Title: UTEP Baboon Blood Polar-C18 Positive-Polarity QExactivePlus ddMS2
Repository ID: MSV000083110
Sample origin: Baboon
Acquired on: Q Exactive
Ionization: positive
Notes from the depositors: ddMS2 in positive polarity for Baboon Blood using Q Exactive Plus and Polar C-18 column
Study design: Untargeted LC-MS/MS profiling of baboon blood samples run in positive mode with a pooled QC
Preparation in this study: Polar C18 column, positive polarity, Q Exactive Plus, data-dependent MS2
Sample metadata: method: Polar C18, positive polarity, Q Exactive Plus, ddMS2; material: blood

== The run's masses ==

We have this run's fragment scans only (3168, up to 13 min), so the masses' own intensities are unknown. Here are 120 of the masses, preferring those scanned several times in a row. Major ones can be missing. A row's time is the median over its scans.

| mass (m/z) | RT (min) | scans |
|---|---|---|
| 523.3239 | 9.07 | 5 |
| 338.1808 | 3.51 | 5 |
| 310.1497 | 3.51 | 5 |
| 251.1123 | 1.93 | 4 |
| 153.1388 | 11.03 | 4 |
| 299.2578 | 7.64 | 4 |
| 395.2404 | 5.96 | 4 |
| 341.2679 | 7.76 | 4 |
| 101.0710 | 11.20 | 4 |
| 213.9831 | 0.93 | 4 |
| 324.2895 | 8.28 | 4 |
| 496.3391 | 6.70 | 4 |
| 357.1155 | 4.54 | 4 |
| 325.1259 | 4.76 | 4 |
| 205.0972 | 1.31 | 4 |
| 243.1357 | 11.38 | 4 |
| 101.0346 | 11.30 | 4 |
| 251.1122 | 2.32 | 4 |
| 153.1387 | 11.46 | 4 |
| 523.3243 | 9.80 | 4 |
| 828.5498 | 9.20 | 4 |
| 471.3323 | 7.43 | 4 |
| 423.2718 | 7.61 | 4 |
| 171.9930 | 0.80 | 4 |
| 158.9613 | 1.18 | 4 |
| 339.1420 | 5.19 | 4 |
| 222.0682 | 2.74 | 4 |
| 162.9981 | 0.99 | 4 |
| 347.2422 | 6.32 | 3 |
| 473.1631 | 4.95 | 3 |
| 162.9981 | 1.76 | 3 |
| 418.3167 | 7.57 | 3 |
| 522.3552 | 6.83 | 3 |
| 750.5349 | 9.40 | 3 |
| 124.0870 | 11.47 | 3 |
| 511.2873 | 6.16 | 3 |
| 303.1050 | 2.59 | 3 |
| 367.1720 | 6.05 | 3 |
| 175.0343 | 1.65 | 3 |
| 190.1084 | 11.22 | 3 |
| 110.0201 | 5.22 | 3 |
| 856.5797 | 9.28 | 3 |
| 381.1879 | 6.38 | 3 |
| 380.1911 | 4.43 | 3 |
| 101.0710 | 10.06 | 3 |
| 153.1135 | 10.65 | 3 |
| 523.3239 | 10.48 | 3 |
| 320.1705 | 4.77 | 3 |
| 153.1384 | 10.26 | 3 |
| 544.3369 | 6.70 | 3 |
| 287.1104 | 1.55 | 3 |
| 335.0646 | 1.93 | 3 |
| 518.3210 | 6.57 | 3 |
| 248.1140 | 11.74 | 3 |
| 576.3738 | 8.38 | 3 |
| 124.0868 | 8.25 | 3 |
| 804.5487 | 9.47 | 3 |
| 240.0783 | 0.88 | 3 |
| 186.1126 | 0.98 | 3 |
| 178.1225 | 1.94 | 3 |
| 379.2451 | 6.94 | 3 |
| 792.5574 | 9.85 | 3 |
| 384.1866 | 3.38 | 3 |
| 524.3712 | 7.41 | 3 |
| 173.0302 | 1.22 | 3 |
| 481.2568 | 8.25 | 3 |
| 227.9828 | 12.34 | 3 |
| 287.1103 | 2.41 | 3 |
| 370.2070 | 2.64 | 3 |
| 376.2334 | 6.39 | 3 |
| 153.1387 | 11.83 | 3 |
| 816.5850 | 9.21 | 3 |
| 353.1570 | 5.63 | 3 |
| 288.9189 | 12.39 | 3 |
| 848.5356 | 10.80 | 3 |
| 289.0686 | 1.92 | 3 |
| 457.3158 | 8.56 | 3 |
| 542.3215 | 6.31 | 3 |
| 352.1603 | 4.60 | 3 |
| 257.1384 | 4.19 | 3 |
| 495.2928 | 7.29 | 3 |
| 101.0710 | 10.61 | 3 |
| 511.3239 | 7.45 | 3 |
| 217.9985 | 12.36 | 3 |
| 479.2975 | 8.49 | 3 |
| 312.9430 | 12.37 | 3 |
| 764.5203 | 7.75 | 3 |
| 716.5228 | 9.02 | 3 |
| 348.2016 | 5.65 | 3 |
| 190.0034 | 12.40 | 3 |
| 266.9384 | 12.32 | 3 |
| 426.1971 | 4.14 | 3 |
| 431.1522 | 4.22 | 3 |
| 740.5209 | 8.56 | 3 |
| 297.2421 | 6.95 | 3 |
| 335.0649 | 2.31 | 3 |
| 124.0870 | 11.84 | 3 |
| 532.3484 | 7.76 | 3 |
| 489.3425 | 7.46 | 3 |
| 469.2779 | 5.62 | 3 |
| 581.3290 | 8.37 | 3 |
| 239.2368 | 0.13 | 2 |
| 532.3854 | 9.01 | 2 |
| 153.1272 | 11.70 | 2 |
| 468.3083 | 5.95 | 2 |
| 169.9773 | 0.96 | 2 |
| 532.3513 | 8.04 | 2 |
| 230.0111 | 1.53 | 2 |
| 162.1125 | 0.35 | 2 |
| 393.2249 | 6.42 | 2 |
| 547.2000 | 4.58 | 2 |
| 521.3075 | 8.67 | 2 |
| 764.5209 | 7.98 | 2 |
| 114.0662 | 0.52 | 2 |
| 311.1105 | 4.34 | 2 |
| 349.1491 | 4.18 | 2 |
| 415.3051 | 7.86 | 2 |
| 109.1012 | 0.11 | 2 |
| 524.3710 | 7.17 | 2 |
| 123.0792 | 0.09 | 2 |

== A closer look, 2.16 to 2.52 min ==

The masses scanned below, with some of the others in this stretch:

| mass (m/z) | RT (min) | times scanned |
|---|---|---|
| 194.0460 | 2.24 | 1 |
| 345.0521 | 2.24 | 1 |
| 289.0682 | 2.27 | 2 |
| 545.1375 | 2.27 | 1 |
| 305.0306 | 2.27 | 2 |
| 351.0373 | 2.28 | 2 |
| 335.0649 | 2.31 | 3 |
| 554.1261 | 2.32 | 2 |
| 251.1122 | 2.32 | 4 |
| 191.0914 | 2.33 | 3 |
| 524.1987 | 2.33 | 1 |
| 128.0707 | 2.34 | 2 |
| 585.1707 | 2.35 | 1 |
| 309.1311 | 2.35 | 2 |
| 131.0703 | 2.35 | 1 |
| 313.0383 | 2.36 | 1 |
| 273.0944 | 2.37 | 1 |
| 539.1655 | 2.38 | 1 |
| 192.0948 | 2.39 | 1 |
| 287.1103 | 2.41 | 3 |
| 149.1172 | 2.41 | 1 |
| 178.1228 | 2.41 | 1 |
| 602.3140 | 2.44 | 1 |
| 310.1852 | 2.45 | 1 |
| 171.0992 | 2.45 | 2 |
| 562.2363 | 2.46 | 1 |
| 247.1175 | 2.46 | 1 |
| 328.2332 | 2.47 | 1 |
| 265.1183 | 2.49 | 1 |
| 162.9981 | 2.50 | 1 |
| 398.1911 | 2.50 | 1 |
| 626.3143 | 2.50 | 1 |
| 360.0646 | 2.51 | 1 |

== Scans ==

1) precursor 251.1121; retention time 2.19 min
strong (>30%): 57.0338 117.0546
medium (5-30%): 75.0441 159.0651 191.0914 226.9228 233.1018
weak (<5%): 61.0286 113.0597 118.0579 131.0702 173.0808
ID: Likely formula C10H18O7 ([M+H]+, ion C10H19O7+). Estimated probability 1.00.
Peak assignments: 233.1018 C10H17O6+ loss of H2O | 191.0914 C8H15O5+ loss of C2H4O2 | 173.0808 C8H13O4+ loss of C2H6O3 | 159.0651 C7H11O4+ loss of C3H8O3 | 131.0702 C6H11O3+ | 117.0546 C5H9O3+ | 75.0441 C3H7O2+ | 61.0286 C2H5O2+ | 57.0338 C3H5O+
Structure candidates for C10H18O7 [M+H]+, most likely first: 0.18 CC(=O)OCC(CO)OC(CO)COC(C)=O | 0.10 [2-acetyloxy-3-(2,3-dihydroxypropoxy)propyl] acetate, CC(=O)OCC(COCC(O)CO)OC(C)=O | 0.06 CC(=O)OC(CO)COCC(CO)OC(C)=O | 0.05 [3-(2-acetyloxy-3-hydroxypropoxy)-2-hydroxypropyl] acetate, CC(=O)OCC(O)COCC(CO)OC(C)=O | 0.05 [3-(3-acetyloxy-2-hydroxypropoxy)-2-hydroxypropyl] acetate, CC(=O)OCC(O)COCC(O)COC(C)=O | 0.56 not listed

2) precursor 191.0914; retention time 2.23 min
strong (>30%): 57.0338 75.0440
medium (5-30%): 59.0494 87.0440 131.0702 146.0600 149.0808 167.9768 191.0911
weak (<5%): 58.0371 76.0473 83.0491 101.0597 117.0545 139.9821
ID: Composition C8H15O5+; not identified further. Possibly formed in the source. Estimated probability 0.99.
Peak assignments: 191.0911 C8H15O5+ (precursor) | 149.0808 C6H13O4+ loss of C2H2O | 131.0702 C6H11O3+ loss of C2H4O2 | 101.0597 C5H9O2+ loss of C3H6O3 | 87.0440 C4H7O2+ | 75.0440 C3H7O2+ | 59.0494 C3H7O+ | 57.0338 C3H5O+

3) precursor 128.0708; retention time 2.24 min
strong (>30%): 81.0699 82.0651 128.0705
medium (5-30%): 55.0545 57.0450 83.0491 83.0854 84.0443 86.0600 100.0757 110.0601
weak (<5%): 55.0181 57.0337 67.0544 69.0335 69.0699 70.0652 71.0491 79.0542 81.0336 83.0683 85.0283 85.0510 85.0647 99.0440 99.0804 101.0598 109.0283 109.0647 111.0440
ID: Composition C6H10NO2+; not identified further. Estimated probability 1.00.
Peak assignments: 128.0705 C6H10NO2+ (precursor) | 111.0440 C6H7O2+ loss of NH3 | 110.0601 C6H8NO+ loss of H2O | 100.0757 C5H10NO+ loss of CO | 86.0600 C4H8NO+ loss of C2H2O | 84.0443 C4H6NO+ loss of C2H4O | 83.0491 C5H7O+ loss of CH3NO | 82.0651 C5H8N+ loss of CH2O2 | 71.0491 C4H7O+ loss of C2H3NO | 69.0335 C4H5O+ loss of C2H5NO | 55.0545 C4H7+ loss of C2H3NO2

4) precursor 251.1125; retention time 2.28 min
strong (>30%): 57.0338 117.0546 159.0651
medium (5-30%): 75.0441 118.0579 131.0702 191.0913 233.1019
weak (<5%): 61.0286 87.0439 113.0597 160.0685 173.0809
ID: Likely formula C10H18O7 ([M+H]+, ion C10H19O7+). Estimated probability 1.00.
Peak assignments: 233.1019 C10H17O6+ loss of H2O | 191.0913 C8H15O5+ loss of C2H4O2 | 159.0651 C7H11O4+ loss of C3H8O3 | 131.0702 C6H11O3+ | 117.0546 C5H9O3+ | 75.0441 C3H7O2+ | 61.0286 C2H5O2+ | 57.0338 C3H5O+
Structure candidates for C10H18O7 [M+H]+, most likely first: 0.18 CC(=O)OCC(CO)OC(CO)COC(C)=O | 0.10 [2-acetyloxy-3-(2,3-dihydroxypropoxy)propyl] acetate, CC(=O)OCC(COCC(O)CO)OC(C)=O | 0.06 CC(=O)OC(CO)COCC(CO)OC(C)=O | 0.05 [3-(2-acetyloxy-3-hydroxypropoxy)-2-hydroxypropyl] acetate, CC(=O)OCC(O)COCC(CO)OC(C)=O | 0.05 [3-(3-acetyloxy-2-hydroxypropoxy)-2-hydroxypropyl] acetate, CC(=O)OCC(O)COCC(O)COC(C)=O | 0.56 not listed

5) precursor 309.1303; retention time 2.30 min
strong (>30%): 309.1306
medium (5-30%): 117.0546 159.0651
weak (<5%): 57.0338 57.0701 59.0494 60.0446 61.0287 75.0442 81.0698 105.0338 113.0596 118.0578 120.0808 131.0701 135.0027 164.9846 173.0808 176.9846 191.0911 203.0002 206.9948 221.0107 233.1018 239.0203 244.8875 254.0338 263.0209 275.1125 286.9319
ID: By mass alone: 173.0808 C8H13O4+, 159.0651 C7H11O4+, 131.0701 C6H11O3+, 120.0808 C8H10N+, 117.0546 C5H9O3+, 113.0596 C6H9O2+, 81.0698 C6H9+, 75.0442 C3H7O2+, 61.0287 C2H5O2+, 60.0446 C2H6NO+, 59.0494 C3H7O+, 57.0701 C4H9+, 57.0338 C3H5O+. Possible markers: 120.0808 (phenylalanine immonium). No formula scored well. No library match.

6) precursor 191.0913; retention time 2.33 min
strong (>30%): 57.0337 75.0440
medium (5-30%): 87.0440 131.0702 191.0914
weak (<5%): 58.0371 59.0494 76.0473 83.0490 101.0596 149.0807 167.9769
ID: Composition C8H15O5+; not identified further. Possibly formed in the source. Estimated probability 0.99.
Peak assignments: 191.0914 C8H15O5+ (precursor) | 149.0807 C6H13O4+ loss of C2H2O | 131.0702 C6H11O3+ loss of C2H4O2 | 87.0440 C4H7O2+ | 75.0440 C3H7O2+ | 57.0337 C3H5O+

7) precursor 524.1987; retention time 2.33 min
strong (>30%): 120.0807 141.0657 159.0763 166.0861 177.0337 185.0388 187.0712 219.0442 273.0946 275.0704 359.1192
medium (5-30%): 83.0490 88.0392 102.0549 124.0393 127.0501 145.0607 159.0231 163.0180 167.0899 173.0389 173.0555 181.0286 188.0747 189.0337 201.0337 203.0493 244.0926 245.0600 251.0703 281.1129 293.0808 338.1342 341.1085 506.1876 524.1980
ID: Best ion formula, uncertain: C22H30N5O10+. Estimated probability 0.83.
Peak assignments: 524.1980 C22H30N5O10+ (precursor) | 506.1876 C22H28N5O9+ loss of H2O | 359.1192 C13H19N4O8+ | 341.1085 C13H17N4O7+ | 338.1342 C15H20N3O6+ | 281.1129 C13H17N2O5+ | 275.0704 C18H11O3+ | 273.0946 C10H15N3O6+• | 251.0703 C16H11O3+ | 245.0600 C17H9O2+ | 244.0926 C9H14N3O5+ | 187.0712 C7H11N2O4+ | 173.0555 C6H9N2O4+ | 166.0861 C9H12NO2+ | 159.0763 C6H11N2O3+ | 145.0607 C5H9N2O3+ | 141.0657 C6H9N2O2+ | 127.0501 C5H7N2O2+ | 124.0393 C6H6NO2+ | 120.0807 C8H10N+ | 102.0549 C4H8NO2+ | 88.0392 C3H6NO2+ | 83.0490 C5H7O+
Structure candidates for C22H29N5O10 [M+H]+, most likely first: 0.11 CC(N)C(=O)NC(CC(=O)O)C(=O)NC(CC(=O)O)C(=O)NCC(=O)NC(Cc1ccccc1)C(=O)O (in silico) | 0.06 NCC(=O)NCC(=O)NC(CC(=O)O)C(=O)NC(CCC(=O)O)C(=O)NC(Cc1ccccc1)C(=O)O | 0.83 not listed

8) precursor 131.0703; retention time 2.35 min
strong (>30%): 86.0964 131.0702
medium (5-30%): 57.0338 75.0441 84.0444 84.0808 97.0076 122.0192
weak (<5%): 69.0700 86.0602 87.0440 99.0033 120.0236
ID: By mass alone: 84.0444 C4H6NO+, 75.0441 C3H7O2+, 57.0338 C3H5O+. No formula scored well. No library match.

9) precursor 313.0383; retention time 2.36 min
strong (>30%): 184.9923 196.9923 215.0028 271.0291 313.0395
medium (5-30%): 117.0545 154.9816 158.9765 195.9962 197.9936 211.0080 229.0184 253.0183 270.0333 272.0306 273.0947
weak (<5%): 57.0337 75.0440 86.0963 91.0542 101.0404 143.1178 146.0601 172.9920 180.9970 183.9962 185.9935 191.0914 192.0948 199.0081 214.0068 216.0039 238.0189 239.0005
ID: Probably not a sample metabolite as such: iron adduct ion, FeC9H21O6S+. Estimated probability 0.68.

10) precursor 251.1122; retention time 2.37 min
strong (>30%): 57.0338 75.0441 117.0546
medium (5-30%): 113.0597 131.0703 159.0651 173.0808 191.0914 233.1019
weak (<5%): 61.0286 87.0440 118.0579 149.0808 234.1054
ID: Likely formula C10H18O7 ([M+H]+, ion C10H19O7+). Estimated probability 0.99.
Peak assignments: 233.1019 C10H17O6+ loss of H2O | 191.0914 C8H15O5+ loss of C2H4O2 | 173.0808 C8H13O4+ loss of C2H6O3 | 159.0651 C7H11O4+ loss of C3H8O3 | 131.0703 C6H11O3+ | 117.0546 C5H9O3+ | 113.0597 C6H9O2+ | 75.0441 C3H7O2+ | 61.0286 C2H5O2+ | 57.0338 C3H5O+
Structure candidates for C10H18O7 [M+H]+, most likely first: 0.18 CC(=O)OCC(CO)OC(CO)COC(C)=O | 0.10 [2-acetyloxy-3-(2,3-dihydroxypropoxy)propyl] acetate, CC(=O)OCC(COCC(O)CO)OC(C)=O | 0.06 CC(=O)OC(CO)COCC(CO)OC(C)=O | 0.05 [3-(2-acetyloxy-3-hydroxypropoxy)-2-hydroxypropyl] acetate, CC(=O)OCC(O)COCC(CO)OC(C)=O | 0.05 [3-(3-acetyloxy-2-hydroxypropoxy)-2-hydroxypropyl] acetate, CC(=O)OCC(O)COCC(O)COC(C)=O | 0.56 not listed

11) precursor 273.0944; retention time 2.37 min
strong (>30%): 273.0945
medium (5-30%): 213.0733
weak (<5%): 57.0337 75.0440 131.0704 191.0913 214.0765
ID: Comes out with scan 1, and the two masses fit one molecule, C10H18O7, as [M+H]+ there and [M+Na]+ here. So this ion is probably C10H18NaO7+.
Peak assignments: 273.0945 C10H18NaO7+ (precursor) | 213.0733 C8H14NaO5+ loss of C2H4O2 | 191.0913 C8H15O5+ loss of C2H3NaO2 | 131.0704 C6H11O3+ | 75.0440 C3H7O2+ | 57.0337 C3H5O+
Structure candidates for C10H18O7 [M+Na]+, most likely first: 0.27 [2-acetyloxy-3-(2,3-dihydroxypropoxy)propyl] acetate, CC(=O)OCC(COCC(O)CO)OC(C)=O | 0.13 [3-(3-acetyloxy-2-hydroxypropoxy)-2-hydroxypropyl] acetate, CC(=O)OCC(O)COCC(O)COC(C)=O | 0.06 CC(=O)OCC(COC(CO)CO)OC(C)=O (in silico) | 0.05 CC(=O)OCC(CO)OC(CO)COC(C)=O | 0.03 [3-(2-acetyloxy-3-hydroxypropoxy)-2-hydroxypropyl] acetate, CC(=O)OCC(O)COCC(CO)OC(C)=O | 0.46 not listed

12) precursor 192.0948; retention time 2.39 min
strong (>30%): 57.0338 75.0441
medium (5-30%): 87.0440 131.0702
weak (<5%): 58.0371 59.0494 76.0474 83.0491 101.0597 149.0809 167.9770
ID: Likely formula C8H14O5 ([M+H]+, ion C8H15O5+). What was isolated is the M+1 isotope of that ion. Estimated probability 0.72.

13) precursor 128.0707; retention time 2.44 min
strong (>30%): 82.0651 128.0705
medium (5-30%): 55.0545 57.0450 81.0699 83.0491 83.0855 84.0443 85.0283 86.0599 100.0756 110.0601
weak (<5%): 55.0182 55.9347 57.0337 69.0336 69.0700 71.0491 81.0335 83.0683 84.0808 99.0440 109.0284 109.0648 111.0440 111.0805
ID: Composition C6H10NO2+; not identified further. Estimated probability 1.00.
Peak assignments: 128.0705 C6H10NO2+ (precursor) | 111.0440 C6H7O2+ loss of NH3 | 110.0601 C6H8NO+ loss of H2O | 100.0756 C5H10NO+ loss of CO | 86.0599 C4H8NO+ loss of C2H2O | 85.0283 C4H5O2+ loss of C2H5N | 84.0443 C4H6NO+ loss of C2H4O | 83.0491 C5H7O+ loss of CH3NO | 82.0651 C5H8N+ loss of CH2O2 | 71.0491 C4H7O+ loss of C2H3NO | 69.0700 C5H9+ loss of CHNO2 | 57.0337 C3H5O+ loss of C3H5NO | 55.0545 C4H7+ loss of C2H3NO2

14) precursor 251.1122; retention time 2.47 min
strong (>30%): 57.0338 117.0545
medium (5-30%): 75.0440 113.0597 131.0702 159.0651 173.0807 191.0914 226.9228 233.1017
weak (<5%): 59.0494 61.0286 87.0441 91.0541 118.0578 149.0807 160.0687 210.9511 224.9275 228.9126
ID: Likely formula C10H18O7 ([M+H]+, ion C10H19O7+). Estimated probability 1.00.
Peak assignments: 233.1017 C10H17O6+ loss of H2O | 191.0914 C8H15O5+ loss of C2H4O2 | 173.0807 C8H13O4+ loss of C2H6O3 | 159.0651 C7H11O4+ loss of C3H8O3 | 131.0702 C6H11O3+ | 117.0545 C5H9O3+ | 113.0597 C6H9O2+ | 75.0440 C3H7O2+ | 61.0286 C2H5O2+ | 57.0338 C3H5O+
Structure candidates for C10H18O7 [M+H]+, most likely first: 0.18 CC(=O)OCC(CO)OC(CO)COC(C)=O | 0.10 [2-acetyloxy-3-(2,3-dihydroxypropoxy)propyl] acetate, CC(=O)OCC(COCC(O)CO)OC(C)=O | 0.06 CC(=O)OC(CO)COCC(CO)OC(C)=O | 0.05 [3-(2-acetyloxy-3-hydroxypropoxy)-2-hydroxypropyl] acetate, CC(=O)OCC(O)COCC(CO)OC(C)=O | 0.05 [3-(3-acetyloxy-2-hydroxypropoxy)-2-hydroxypropyl] acetate, CC(=O)OCC(O)COCC(O)COC(C)=O | 0.56 not listed

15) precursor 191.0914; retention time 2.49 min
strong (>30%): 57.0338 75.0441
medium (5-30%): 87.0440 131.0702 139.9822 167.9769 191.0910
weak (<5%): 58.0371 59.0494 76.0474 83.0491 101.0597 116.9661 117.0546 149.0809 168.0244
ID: Composition C8H15O5+; not identified further. Possibly formed in the source. Estimated probability 0.99.
Peak assignments: 191.0910 C8H15O5+ (precursor) | 149.0809 C6H13O4+ loss of C2H2O | 131.0702 C6H11O3+ loss of C2H4O2 | 87.0440 C4H7O2+ | 75.0441 C3H7O2+ | 59.0494 C3H7O+ | 57.0338 C3H5O+

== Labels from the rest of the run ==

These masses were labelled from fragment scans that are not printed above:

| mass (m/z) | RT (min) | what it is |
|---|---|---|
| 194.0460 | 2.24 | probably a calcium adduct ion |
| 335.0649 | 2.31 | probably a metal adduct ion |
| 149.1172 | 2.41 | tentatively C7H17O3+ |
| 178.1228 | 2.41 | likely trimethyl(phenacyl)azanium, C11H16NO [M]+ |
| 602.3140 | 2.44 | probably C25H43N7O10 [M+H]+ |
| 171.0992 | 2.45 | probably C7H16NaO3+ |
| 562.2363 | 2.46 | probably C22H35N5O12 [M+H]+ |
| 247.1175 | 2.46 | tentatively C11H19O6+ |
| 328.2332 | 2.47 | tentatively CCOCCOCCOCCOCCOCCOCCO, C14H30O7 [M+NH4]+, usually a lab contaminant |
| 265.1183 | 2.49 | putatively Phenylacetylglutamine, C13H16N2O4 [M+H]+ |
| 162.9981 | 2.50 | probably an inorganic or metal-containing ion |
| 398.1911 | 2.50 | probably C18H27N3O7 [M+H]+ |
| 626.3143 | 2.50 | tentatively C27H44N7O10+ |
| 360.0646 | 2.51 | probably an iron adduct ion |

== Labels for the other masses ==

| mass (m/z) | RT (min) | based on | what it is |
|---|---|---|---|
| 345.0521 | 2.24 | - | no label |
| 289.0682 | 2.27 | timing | probably [M+K]+ of the molecule that gives 251.1122 (C10H18O7) |
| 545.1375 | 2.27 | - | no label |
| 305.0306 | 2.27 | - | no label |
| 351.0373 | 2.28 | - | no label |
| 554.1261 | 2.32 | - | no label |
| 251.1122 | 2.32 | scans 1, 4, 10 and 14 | probably C10H18O7 [M+H]+ |
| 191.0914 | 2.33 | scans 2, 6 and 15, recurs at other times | C8H15O5+ (perhaps background, or a peak's tail) |
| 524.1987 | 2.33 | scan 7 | tentatively C22H30N5O10+ |
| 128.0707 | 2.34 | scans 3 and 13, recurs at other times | C6H10NO2+ (perhaps background, or a peak's tail) |
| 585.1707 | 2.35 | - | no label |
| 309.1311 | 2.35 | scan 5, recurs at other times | no label (perhaps background, or a peak's tail) |
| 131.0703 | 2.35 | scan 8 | no label |
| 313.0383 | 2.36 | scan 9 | probably an iron adduct ion |
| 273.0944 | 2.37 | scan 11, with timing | probably [M+Na]+ of the molecule that gives 251.1122 (C10H18O7) |
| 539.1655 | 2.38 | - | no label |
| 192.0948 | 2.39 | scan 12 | perhaps an isotope peak of C8H15O5+ |
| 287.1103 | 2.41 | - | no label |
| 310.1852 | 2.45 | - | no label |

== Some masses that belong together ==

- At 2.32 min, 3 masses probably come from one molecule, C10H18O7: 251.1122 [M+H]+, 273.0944 [M+Na]+ and 289.0682 [M+K]+.